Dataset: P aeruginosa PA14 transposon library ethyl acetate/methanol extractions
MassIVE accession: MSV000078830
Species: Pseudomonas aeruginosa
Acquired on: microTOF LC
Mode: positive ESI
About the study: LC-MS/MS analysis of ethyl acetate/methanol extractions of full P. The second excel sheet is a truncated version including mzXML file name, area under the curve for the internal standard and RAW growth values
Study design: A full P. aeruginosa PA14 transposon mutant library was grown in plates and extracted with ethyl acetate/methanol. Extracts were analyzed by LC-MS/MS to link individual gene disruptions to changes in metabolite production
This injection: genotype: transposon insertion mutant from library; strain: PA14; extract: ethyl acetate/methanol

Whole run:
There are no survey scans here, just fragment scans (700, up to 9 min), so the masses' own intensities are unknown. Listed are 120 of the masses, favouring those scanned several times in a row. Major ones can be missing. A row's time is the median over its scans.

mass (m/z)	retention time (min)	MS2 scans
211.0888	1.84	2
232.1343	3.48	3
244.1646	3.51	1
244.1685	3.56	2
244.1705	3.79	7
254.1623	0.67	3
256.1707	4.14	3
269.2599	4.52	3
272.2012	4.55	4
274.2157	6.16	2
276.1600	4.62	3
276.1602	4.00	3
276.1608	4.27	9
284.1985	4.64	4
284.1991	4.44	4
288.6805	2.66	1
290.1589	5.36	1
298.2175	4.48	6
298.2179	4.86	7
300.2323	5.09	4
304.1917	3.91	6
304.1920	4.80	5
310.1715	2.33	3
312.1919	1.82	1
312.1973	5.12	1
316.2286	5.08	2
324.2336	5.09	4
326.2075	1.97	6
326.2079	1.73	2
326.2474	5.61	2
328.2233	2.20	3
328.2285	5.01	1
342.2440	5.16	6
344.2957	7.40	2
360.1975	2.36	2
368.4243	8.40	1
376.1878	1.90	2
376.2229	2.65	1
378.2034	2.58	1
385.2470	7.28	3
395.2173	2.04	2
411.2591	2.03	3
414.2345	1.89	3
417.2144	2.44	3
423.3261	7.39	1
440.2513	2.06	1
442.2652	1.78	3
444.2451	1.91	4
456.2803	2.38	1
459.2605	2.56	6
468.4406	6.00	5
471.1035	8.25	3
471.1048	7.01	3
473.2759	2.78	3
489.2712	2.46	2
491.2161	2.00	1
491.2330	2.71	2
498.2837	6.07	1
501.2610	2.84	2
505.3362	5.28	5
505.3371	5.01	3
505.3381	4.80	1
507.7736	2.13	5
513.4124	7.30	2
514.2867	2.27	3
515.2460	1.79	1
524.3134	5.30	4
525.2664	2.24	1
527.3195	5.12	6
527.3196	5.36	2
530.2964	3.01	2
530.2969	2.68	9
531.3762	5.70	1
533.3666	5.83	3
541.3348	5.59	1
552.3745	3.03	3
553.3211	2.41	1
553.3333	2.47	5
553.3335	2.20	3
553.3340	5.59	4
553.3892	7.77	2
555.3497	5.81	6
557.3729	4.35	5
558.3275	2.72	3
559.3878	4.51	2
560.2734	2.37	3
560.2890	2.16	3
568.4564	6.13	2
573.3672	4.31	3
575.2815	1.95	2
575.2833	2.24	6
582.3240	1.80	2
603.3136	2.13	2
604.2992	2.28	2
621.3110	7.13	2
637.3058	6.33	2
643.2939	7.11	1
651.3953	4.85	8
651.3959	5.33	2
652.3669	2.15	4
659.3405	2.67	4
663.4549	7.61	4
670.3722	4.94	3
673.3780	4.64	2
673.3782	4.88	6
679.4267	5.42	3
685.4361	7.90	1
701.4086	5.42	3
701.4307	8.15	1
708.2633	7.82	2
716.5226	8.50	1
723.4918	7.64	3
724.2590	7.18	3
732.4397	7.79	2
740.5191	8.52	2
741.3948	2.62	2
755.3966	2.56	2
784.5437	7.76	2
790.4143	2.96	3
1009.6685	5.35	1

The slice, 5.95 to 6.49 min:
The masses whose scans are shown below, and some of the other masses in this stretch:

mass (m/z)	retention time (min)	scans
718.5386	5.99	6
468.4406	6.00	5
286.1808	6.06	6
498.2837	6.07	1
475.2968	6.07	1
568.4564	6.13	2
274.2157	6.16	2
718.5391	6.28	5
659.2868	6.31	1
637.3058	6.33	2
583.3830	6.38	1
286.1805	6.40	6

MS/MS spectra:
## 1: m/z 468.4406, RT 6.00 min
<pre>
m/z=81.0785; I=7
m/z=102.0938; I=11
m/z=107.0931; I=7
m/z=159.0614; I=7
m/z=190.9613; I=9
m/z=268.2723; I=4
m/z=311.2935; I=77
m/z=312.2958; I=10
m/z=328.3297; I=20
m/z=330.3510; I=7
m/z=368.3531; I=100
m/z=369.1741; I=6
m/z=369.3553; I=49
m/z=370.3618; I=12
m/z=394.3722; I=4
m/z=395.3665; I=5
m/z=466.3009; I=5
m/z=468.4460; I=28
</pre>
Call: Likely CCCCCCCCCCCCCCCCCC(=O)OCCN1C(C)(C)CC(O)CC1(C)C or a close isomer (C29H57NO3, [M+H]+). Class: Fatty Acyls.
Fragment ions:
  311.2935 C20H39O2+
  368.3531 C23H46NO2+
  468.4460 C29H58NO3+ (precursor)

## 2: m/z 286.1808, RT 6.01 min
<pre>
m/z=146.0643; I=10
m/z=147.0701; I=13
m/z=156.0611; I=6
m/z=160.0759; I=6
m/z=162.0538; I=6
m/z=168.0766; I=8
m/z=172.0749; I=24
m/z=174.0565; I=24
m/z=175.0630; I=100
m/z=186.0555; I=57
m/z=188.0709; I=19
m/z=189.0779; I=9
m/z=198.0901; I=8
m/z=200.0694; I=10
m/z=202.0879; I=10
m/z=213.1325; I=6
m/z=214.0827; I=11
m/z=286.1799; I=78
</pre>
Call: Ion C18H24NO2+, likely [M+H]+ of C18H23NO2; structure open.
Structure candidates for C18H23NO2 [M+H]+, most likely first:
  21% 1-hydroxy-2-(non-1-en-1-yl)quinolin-4-one, CCCCCCCC=Cc1cc(=O)c2ccccc2n1O
  6% 1-hydroxy-2-[(E)-non-2-enyl]quinolin-4-one, CCCCCCC=CCc1cc(=O)c2ccccc2n1O
  73% other
Fragment ions:
  160.0759 C10H10NO+
  162.0538 C9H8NO2+
  172.0749 C11H10NO+
  174.0565 C10H8NO2+
  186.0555 C11H8NO2+
  188.0709 C11H10NO2+ (C7H14 lost)
  198.0901 C13H12NO+ (C5H12O lost)
  200.0694 C12H10NO2+ (C6H14 lost)
  202.0879 C12H12NO2+ (C6H12 lost)
  286.1799 C18H24NO2+ (precursor)

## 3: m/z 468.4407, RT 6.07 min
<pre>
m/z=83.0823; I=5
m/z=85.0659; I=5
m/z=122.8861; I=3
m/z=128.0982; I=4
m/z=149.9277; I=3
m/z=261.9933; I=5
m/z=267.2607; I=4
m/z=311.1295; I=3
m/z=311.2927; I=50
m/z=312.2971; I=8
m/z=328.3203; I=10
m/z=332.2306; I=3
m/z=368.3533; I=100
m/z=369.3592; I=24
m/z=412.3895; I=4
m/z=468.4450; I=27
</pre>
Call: Tentatively CCCCCCCCCCCCCCCCCC(=O)OCCN1C(C)(C)CC(O)CC1(C)C or a related isomer (C29H57NO3, [M+H]+).
Fragment ions:
  85.0659 C5H9O+
  311.2927 C20H39O2+
  328.3203 C20H42NO2+
  368.3533 C23H46NO2+
  468.4450 C29H58NO3+ (precursor)

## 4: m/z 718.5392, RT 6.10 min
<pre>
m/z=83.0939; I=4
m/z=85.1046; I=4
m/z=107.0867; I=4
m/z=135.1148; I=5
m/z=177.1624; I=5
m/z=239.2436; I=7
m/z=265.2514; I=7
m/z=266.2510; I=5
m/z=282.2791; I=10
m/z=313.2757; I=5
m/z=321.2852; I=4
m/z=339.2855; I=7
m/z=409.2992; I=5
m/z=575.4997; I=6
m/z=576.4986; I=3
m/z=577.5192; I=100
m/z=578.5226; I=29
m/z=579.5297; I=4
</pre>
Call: Probably PE 34:1, C39H76NO8P, as [M+H]+.
Fragment ions:
  177.1624 C13H21+
  265.2514 C18H33O+
  282.2791 C18H36NO+
  313.2757 C19H37O3+
  339.2855 C21H39O3+
  409.2992 C24H41O5+
  577.5192 C37H69O4+

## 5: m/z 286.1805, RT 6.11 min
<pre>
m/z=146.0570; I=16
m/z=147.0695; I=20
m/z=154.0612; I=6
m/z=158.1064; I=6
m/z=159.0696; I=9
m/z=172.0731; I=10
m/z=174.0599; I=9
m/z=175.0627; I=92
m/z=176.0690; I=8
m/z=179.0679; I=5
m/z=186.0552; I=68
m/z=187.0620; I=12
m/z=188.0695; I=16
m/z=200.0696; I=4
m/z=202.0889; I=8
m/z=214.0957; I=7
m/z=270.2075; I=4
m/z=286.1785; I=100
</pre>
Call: Probably not a sample metabolite as such: calcium adduct ion, CaC15H29NNa+.

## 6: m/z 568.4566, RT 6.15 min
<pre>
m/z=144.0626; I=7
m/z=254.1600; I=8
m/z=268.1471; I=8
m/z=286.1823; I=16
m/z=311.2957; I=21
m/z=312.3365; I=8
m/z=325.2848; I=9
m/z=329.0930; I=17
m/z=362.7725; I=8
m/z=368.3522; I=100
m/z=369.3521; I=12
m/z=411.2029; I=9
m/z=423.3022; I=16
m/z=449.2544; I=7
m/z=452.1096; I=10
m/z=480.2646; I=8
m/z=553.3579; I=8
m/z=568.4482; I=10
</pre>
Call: Ion C33H62NO6+, likely [M+H]+ of C33H61NO6; structure open. A better scan would help confirm this.
Structure candidates for C33H61NO6 [M+H]+, most likely first:
  15% CCCCCCCCCCCCCCCCCC(=O)OCCN1C(C)(C)CC(OC(=O)CCC(=O)O)CC1(C)C (in silico)
  85% other
Fragment ions:
  254.1600 C10H24NO6+
  286.1823 C18H24NO2+
  311.2957 C20H39O2+
  368.3522 C23H46NO2+

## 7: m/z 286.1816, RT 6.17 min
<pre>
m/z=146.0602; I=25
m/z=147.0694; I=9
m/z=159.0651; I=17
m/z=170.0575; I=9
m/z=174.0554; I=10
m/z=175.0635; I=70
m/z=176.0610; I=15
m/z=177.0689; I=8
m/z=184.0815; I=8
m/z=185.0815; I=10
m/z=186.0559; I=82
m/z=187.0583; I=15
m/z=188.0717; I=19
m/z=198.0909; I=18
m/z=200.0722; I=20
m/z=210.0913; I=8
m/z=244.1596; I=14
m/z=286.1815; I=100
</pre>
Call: Tentative composition C18H24NO2+.
Fragment ions:
  146.0602 C9H8NO+
  174.0554 C10H8NO2+
  186.0559 C11H8NO2+
  188.0717 C11H10NO2+ (C7H14 lost)
  198.0909 C13H12NO+ (C5H12O lost)
  200.0722 C12H10NO2+ (C6H14 lost)
  286.1815 C18H24NO2+ (precursor)

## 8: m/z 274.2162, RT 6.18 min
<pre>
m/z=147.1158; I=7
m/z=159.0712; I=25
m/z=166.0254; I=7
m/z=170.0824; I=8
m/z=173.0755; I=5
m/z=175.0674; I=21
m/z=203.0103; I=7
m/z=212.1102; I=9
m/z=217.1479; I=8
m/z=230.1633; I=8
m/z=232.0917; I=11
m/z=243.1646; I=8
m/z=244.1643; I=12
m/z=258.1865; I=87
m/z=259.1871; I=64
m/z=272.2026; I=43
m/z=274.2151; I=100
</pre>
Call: Composition C18H28NO+; not identified further. A better scan would help confirm this.

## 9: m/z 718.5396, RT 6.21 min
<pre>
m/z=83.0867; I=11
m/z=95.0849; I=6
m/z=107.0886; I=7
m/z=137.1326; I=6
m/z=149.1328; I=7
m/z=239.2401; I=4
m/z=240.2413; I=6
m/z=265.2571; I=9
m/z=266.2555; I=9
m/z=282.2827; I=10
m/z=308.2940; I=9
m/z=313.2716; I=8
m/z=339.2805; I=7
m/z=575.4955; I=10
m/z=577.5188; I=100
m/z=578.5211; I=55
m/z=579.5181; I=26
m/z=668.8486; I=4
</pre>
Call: Ion C39H77NO8P+, likely [M+H]+ of C39H76NO8P; structure open. Class: Glycerophospholipids.
Fragment ions:
  83.0867 C6H11+
  95.0849 C7H11+
  137.1326 C10H17+
  149.1328 C11H17+
  308.2940 C20H38NO+
  313.2716 C19H37O3+
  577.5188 C37H69O4+

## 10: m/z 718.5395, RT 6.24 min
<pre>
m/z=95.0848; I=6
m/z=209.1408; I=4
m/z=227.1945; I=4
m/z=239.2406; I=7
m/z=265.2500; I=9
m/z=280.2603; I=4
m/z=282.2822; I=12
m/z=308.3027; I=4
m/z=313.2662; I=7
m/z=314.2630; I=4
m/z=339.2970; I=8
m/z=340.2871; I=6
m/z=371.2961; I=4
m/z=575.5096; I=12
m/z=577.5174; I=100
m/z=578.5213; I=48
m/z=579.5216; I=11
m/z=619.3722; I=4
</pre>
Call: Ion C39H77NO8P+, likely [M+H]+ of C39H76NO8P; structure open. Class: Glycerophospholipids.
Fragment ions:
  95.0848 C7H11+
  265.2500 C18H33O+
  282.2822 C18H36NO+
  340.2871 C20H38NO3+
  371.2961 C25H39O2+
  577.5174 C37H69O4+

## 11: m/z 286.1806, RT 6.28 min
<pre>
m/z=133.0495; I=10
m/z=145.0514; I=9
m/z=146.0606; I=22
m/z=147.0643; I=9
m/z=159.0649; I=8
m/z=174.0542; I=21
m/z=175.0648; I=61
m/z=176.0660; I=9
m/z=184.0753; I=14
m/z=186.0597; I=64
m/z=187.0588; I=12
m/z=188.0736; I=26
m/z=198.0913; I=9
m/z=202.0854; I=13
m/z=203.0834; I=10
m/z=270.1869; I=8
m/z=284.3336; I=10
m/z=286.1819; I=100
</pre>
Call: Ion C18H24NO2+, likely [M+H]+ of C18H23NO2; structure open.

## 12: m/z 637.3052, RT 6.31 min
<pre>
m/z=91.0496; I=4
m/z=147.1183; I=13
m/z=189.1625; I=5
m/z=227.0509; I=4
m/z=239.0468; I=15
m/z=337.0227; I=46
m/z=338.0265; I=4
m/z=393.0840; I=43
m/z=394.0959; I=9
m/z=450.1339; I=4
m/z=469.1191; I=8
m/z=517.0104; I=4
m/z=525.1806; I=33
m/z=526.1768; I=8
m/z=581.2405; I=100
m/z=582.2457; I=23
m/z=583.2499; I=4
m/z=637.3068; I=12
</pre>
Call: Tentative composition C33H51O8P2+.
Structure candidates for C33H50O8P2 [M+H]+, most likely first:
  47% CC(C)(C)c1ccc(OP2(=O)OCC3(CO2)COP(=O)(Oc2ccc(C(C)(C)C)cc2C(C)(C)C)OC3)c(C(C)(C)C)c1
  53% other
Fragment ions:
  147.1183 C11H15+
  189.1625 C14H21+
  393.0840 C15H23O8P2+
  469.1191 C21H27O8P2+
  525.1806 C25H35O8P2+
  581.2405 C29H43O8P2+ (C4H8 lost)
  637.3068 C33H51O8P2+ (precursor)

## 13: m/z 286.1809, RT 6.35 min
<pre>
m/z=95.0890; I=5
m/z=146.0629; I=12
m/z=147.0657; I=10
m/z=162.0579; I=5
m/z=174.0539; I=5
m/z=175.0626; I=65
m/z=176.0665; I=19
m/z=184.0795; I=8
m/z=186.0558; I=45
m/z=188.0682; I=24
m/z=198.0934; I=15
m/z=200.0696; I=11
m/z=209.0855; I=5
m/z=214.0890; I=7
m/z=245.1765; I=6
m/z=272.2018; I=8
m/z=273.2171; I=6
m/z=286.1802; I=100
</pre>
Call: Probably not a sample metabolite as such: calcium adduct ion, CaC15H29NNa+.

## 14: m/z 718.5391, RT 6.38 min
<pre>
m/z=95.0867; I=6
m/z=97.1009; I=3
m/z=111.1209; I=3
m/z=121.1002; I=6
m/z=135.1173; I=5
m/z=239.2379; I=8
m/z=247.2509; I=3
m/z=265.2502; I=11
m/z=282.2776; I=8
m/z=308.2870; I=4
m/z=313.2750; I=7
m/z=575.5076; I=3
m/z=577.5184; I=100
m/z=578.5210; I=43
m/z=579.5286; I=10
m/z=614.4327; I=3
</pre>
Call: Tentative composition C39H77NO8P+. A better scan would help confirm this.
Fragment ions:
  95.0867 C7H11+
  121.1002 C9H13+
  135.1173 C10H15+
  239.2379 C16H31O+
  265.2502 C18H33O+
  282.2776 C18H36NO+
  313.2750 C19H37O3+
  577.5184 C37H69O4+

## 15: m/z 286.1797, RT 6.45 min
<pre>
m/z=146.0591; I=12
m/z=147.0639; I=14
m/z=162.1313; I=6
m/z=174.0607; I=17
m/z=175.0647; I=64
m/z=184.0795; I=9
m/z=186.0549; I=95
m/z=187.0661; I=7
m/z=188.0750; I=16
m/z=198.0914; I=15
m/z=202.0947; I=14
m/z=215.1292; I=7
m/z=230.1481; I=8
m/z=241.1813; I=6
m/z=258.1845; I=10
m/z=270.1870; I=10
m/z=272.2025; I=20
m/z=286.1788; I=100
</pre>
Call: Tentative composition C18H24NO2+.
Structure candidates for C18H23NO2 [M+H]+, most likely first:
  21% 1-hydroxy-2-(non-1-en-1-yl)quinolin-4-one, CCCCCCCC=Cc1cc(=O)c2ccccc2n1O
  79% other
Fragment ions:
  146.0591 C9H8NO+
  186.0549 C11H8NO2+
  198.0914 C13H12NO+ (C5H12O lost)
  258.1845 C17H24NO+ (CO lost)
  286.1788 C18H24NO2+ (precursor)

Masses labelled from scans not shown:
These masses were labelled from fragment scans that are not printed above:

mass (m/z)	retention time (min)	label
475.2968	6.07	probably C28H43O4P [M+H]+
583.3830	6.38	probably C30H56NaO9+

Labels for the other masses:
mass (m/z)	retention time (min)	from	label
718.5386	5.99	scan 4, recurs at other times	likely PE 34:1, C39H76NO8P [M+H]+ (perhaps background, or a peak's tail)
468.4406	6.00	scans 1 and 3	likely CCCCCCCCCCCCCCCCCC(=O)OCCN1C(C)(C)CC(O)CC1(C)C or an isomer, C29H57NO3 [M+H]+, usually a lab contaminant
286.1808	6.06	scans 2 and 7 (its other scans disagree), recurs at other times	probably C18H23NO2 [M+H]+ (perhaps background, or a peak's tail)
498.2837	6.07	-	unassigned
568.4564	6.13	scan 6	probably C33H61NO6 [M+H]+
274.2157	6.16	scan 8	probably C18H28NO+
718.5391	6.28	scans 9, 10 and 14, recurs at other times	probably C39H76NO8P [M+H]+ (perhaps background, or a peak's tail)
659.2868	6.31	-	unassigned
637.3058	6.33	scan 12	tentatively C33H51O8P2+
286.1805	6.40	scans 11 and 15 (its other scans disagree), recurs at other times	probably C18H23NO2 [M+H]+ (perhaps background, or a peak's tail)